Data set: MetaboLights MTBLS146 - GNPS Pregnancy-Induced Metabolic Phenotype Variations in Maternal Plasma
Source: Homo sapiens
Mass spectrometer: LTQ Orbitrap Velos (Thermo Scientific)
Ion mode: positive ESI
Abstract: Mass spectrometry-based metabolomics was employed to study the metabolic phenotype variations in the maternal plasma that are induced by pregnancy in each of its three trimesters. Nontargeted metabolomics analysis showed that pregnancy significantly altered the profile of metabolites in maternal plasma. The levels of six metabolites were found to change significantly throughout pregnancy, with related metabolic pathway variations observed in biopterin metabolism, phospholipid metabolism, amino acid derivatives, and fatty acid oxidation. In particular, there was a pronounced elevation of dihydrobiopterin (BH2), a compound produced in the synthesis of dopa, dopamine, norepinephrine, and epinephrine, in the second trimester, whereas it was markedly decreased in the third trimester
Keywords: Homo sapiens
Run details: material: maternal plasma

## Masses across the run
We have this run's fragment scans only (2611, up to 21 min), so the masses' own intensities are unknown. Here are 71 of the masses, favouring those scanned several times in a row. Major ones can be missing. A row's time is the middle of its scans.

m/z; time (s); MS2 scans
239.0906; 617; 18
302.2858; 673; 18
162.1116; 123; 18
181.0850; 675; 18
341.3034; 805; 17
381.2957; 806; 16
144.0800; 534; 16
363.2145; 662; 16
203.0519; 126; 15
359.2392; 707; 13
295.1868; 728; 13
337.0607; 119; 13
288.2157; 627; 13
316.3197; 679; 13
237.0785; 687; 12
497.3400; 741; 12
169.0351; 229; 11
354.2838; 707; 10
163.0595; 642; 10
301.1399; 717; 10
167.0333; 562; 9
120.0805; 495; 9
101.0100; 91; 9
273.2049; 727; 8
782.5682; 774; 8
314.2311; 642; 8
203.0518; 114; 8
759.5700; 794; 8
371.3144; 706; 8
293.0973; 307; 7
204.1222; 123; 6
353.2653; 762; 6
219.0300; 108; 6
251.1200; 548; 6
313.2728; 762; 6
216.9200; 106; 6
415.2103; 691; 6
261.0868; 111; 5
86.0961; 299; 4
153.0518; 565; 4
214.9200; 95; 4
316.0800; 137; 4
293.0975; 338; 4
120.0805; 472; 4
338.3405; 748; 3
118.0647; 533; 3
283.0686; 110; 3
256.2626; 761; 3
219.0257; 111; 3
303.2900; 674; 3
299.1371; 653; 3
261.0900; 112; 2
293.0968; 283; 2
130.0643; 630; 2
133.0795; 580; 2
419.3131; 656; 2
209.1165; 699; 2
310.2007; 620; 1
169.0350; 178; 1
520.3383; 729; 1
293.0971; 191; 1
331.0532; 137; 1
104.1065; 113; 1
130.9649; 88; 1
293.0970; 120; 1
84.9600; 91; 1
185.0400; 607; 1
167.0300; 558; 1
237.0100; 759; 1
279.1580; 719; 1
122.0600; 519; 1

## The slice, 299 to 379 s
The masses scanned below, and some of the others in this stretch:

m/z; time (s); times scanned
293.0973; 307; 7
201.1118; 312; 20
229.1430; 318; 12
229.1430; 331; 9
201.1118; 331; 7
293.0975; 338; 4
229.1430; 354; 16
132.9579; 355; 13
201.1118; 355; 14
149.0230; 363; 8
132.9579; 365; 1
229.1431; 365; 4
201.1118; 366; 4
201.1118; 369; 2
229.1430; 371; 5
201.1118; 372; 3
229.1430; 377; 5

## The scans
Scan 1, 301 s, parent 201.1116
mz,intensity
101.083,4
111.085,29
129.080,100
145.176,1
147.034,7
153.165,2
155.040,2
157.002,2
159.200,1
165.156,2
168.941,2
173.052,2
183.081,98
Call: Ion formula probably C10H17O4+. A better scan would help confirm this. Some main peaks are unassigned, so the spectrum may be mixed.

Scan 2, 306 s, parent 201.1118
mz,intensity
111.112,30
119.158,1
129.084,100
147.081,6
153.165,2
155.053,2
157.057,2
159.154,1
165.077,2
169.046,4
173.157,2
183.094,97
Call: Ion formula probably C10H17O4+. A better scan would help confirm this. Some main peaks are unassigned, so the spectrum may be mixed.

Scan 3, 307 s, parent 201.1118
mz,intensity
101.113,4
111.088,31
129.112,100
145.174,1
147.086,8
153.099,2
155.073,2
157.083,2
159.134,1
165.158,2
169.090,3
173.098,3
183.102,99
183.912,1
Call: Ion formula probably C10H17O4+. A better scan would help confirm this.

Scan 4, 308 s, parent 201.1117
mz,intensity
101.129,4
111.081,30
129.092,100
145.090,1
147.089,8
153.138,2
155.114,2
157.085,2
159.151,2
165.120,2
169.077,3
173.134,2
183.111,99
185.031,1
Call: Ion formula probably C10H17O4+. A better scan would help confirm this.
Peak formulas, by exact mass: 129.092 C7H13O2+ | 111.081 C7H11O+

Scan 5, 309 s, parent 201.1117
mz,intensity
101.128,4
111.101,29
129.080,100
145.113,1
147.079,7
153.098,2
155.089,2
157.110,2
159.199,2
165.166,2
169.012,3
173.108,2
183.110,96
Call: Ion formula probably C10H17O4+. A better scan would help confirm this. Some main peaks are unassigned, so the spectrum may be mixed.

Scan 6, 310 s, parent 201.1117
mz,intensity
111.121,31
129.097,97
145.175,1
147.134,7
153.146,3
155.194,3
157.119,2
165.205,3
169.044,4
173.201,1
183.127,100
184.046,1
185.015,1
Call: Ion formula probably C10H17O4+. A better scan would help confirm this. Some main peaks are unassigned, so the spectrum may be mixed.

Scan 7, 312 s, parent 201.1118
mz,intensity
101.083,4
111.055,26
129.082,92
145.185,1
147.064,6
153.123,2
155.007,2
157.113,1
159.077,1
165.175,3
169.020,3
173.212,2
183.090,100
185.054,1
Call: Ion formula probably C10H17O4+. A better scan would help confirm this. Some main peaks are unassigned, so the spectrum may be mixed.

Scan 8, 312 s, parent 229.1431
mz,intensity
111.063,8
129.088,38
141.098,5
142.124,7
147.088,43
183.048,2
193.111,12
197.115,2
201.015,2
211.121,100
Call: Ion formula probably C12H21O4+. A better scan would help confirm this. Some main peaks are unassigned, so the spectrum may be mixed.

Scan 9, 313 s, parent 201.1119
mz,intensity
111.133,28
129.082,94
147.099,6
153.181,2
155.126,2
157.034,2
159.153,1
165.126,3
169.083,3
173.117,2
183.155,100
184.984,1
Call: Ion formula probably C10H17O4+. A better scan would help confirm this. Some main peaks are unassigned, so the spectrum may be mixed.

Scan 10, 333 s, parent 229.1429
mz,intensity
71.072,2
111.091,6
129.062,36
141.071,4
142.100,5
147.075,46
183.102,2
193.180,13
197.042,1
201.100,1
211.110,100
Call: Ion formula probably C12H21O4+. A better scan would help confirm this. Some main peaks are unassigned, so the spectrum may be mixed.

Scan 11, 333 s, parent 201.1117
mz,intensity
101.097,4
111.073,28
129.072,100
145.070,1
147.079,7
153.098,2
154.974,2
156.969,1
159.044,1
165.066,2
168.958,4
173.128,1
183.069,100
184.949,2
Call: Ion formula probably C10H17O4+. A better scan would help confirm this. Some main peaks are unassigned, so the spectrum may be mixed.

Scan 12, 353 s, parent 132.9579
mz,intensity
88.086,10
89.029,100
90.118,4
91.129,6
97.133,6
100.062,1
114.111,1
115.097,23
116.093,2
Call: Reads as inorganic or metal-containing ion. A better scan would help confirm this.

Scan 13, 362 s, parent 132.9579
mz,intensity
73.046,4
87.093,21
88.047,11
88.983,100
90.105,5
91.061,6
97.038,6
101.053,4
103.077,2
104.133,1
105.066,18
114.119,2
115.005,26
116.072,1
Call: Reads as inorganic or metal-containing ion. A better scan would help confirm this.

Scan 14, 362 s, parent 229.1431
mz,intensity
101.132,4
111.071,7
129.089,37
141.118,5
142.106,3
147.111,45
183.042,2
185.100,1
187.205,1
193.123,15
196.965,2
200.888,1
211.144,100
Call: Ion formula probably C12H21O4+. A better scan would help confirm this. Some main peaks are unassigned, so the spectrum may be mixed.

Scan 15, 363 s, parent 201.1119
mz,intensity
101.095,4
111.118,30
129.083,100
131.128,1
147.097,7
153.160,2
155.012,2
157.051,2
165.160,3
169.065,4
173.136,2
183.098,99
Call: Ion formula probably C10H17O4+. A better scan would help confirm this.

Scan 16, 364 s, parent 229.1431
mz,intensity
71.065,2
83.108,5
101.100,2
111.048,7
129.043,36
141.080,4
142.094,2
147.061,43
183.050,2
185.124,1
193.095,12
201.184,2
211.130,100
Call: Ion formula probably C12H21O4+. A better scan would help confirm this.

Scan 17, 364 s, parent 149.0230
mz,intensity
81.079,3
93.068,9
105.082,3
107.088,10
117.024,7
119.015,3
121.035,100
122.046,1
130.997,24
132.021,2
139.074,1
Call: Ion formula probably C8H5O3+. A better scan would help confirm this. Some main peaks are unassigned, so the spectrum may be mixed.

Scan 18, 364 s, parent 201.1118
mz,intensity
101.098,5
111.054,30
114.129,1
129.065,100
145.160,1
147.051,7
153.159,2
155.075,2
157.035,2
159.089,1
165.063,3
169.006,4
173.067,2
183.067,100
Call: Ion formula probably C10H17O4+. A better scan would help confirm this. Some main peaks are unassigned, so the spectrum may be mixed.

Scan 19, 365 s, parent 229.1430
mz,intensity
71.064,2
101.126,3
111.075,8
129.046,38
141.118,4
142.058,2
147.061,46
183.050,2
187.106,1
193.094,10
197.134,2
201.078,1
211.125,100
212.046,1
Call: Ion formula probably C12H21O4+. A better scan would help confirm this. Some main peaks are unassigned, so the spectrum may be mixed.

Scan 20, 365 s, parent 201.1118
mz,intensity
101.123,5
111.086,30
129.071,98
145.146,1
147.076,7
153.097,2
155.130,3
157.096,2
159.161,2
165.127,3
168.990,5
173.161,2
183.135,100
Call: Ion formula probably C10H17O4+. A better scan would help confirm this. Some main peaks are unassigned, so the spectrum may be mixed.

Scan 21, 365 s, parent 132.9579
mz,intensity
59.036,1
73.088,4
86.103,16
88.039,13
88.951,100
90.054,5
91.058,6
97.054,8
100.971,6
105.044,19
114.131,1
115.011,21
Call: Reads as inorganic or metal-containing ion. A better scan would help confirm this.

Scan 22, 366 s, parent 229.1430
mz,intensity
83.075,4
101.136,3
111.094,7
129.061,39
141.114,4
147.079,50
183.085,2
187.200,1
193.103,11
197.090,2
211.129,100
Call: Likely formula C12H20O4 ([M+H]+, ion C12H21O4+).

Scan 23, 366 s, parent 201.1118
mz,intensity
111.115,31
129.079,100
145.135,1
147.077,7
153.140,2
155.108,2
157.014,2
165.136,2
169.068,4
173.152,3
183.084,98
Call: Ion formula probably C10H17O4+. A better scan would help confirm this. Some main peaks are unassigned, so the spectrum may be mixed.

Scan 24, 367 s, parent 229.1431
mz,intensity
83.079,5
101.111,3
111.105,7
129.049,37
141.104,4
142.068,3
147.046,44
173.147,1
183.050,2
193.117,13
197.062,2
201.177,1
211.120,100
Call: Ion formula probably C12H21O4+. A better scan would help confirm this. Some main peaks are unassigned, so the spectrum may be mixed.

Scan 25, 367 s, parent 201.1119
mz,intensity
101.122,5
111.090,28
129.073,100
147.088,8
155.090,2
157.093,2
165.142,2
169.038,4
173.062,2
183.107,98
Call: Ion formula probably C10H17O4+. A better scan would help confirm this. Some main peaks are unassigned, so the spectrum may be mixed.

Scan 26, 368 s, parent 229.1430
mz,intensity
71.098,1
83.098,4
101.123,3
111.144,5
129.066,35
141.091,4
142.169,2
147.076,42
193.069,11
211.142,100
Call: Ion formula probably C12H21O4+. A better scan would help confirm this. Some main peaks are unassigned, so the spectrum may be mixed.

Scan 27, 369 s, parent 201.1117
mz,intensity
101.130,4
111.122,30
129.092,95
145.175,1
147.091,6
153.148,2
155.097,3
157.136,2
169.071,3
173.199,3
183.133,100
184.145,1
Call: Ion formula probably C10H17O4+. A better scan would help confirm this. Some main peaks are unassigned, so the spectrum may be mixed.

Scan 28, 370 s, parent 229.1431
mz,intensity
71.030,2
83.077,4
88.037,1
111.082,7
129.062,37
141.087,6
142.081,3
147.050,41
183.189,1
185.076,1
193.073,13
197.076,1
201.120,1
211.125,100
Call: Ion formula probably C12H21O4+. A better scan would help confirm this. Some main peaks are unassigned, so the spectrum may be mixed.

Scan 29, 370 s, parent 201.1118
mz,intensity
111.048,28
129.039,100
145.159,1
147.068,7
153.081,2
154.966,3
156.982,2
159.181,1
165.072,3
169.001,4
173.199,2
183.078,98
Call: Ion formula probably C10H17O4+. A better scan would help confirm this. Some main peaks are unassigned, so the spectrum may be mixed.

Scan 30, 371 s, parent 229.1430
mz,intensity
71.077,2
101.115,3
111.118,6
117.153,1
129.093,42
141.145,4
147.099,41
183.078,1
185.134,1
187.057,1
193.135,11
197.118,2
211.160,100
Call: Ion formula probably C12H21O4+. A better scan would help confirm this. Some main peaks are unassigned, so the spectrum may be mixed.

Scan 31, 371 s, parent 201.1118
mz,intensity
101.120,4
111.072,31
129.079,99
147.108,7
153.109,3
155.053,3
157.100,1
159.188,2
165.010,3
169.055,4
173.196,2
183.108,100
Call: Ion formula probably C10H17O4+. A better scan would help confirm this. Some main peaks are unassigned, so the spectrum may be mixed.

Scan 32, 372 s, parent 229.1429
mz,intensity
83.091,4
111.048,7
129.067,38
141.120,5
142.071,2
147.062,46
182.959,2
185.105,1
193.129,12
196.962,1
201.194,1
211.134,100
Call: Ion formula probably C12H21O4+. A better scan would help confirm this.
Peak formulas, by exact mass: 211.134 C12H19O3+

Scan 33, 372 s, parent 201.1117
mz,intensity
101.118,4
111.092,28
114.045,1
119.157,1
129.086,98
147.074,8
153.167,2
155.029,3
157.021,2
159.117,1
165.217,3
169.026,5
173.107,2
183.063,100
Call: Ion formula probably C10H17O4+. A better scan would help confirm this. Some main peaks are unassigned, so the spectrum may be mixed.

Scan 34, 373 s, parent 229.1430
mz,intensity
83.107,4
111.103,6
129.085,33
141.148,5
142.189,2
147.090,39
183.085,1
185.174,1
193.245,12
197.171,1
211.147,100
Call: Ion formula probably C12H21O4+. A better scan would help confirm this. Some main peaks are unassigned, so the spectrum may be mixed.

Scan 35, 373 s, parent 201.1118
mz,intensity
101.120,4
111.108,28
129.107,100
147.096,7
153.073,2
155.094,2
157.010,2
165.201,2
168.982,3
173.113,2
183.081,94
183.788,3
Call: Ion formula probably C10H17O4+. A better scan would help confirm this. Some main peaks are unassigned, so the spectrum may be mixed.

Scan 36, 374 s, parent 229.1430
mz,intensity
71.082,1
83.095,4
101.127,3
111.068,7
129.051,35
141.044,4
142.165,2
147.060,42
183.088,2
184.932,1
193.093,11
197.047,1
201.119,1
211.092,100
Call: The ion is C12H21O4+. A better scan would help confirm this. Some main peaks are unassigned, so the spectrum may be mixed.

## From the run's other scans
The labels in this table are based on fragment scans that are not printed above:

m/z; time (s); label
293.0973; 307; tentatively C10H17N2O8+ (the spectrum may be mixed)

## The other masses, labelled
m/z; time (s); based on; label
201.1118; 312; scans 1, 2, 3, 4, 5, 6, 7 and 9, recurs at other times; tentatively C10H17O4+ (the spectrum may be mixed) (perhaps background, or a peak's tail)
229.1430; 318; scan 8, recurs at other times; tentatively C12H21O4+ (the spectrum may be mixed) (perhaps background, or a peak's tail)
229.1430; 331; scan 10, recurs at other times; tentatively C12H21O4+ (the spectrum may be mixed) (perhaps background, or a peak's tail)
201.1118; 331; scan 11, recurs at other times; tentatively C10H17O4+ (the spectrum may be mixed) (perhaps background, or a peak's tail)
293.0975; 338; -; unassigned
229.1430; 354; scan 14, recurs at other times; tentatively C12H21O4+ (the spectrum may be mixed) (perhaps background, or a peak's tail)
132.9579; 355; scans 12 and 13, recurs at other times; probably an inorganic or metal-containing ion (perhaps background, or a peak's tail)
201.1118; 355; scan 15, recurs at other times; tentatively C10H17O4+ (perhaps background, or a peak's tail)
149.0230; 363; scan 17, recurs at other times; tentatively C8H5O3+ (the spectrum may be mixed) (perhaps background, or a peak's tail)
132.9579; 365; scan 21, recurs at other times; probably an inorganic or metal-containing ion (perhaps background, or a peak's tail)
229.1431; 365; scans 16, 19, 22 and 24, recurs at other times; probably C12H20O4 [M+H]+ (perhaps background, or a peak's tail)
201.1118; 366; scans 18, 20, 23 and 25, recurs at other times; tentatively C10H17O4+ (the spectrum may be mixed) (perhaps background, or a peak's tail)
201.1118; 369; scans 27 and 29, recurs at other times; tentatively C10H17O4+ (the spectrum may be mixed) (perhaps background, or a peak's tail)
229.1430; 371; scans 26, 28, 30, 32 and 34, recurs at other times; tentatively C12H21O4+ (the spectrum may be mixed) (perhaps background, or a peak's tail)
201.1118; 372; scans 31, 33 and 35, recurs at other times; tentatively C10H17O4+ (the spectrum may be mixed) (perhaps background, or a peak's tail)
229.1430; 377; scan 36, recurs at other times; probably C12H21O4+ (the spectrum may be mixed) (perhaps background, or a peak's tail)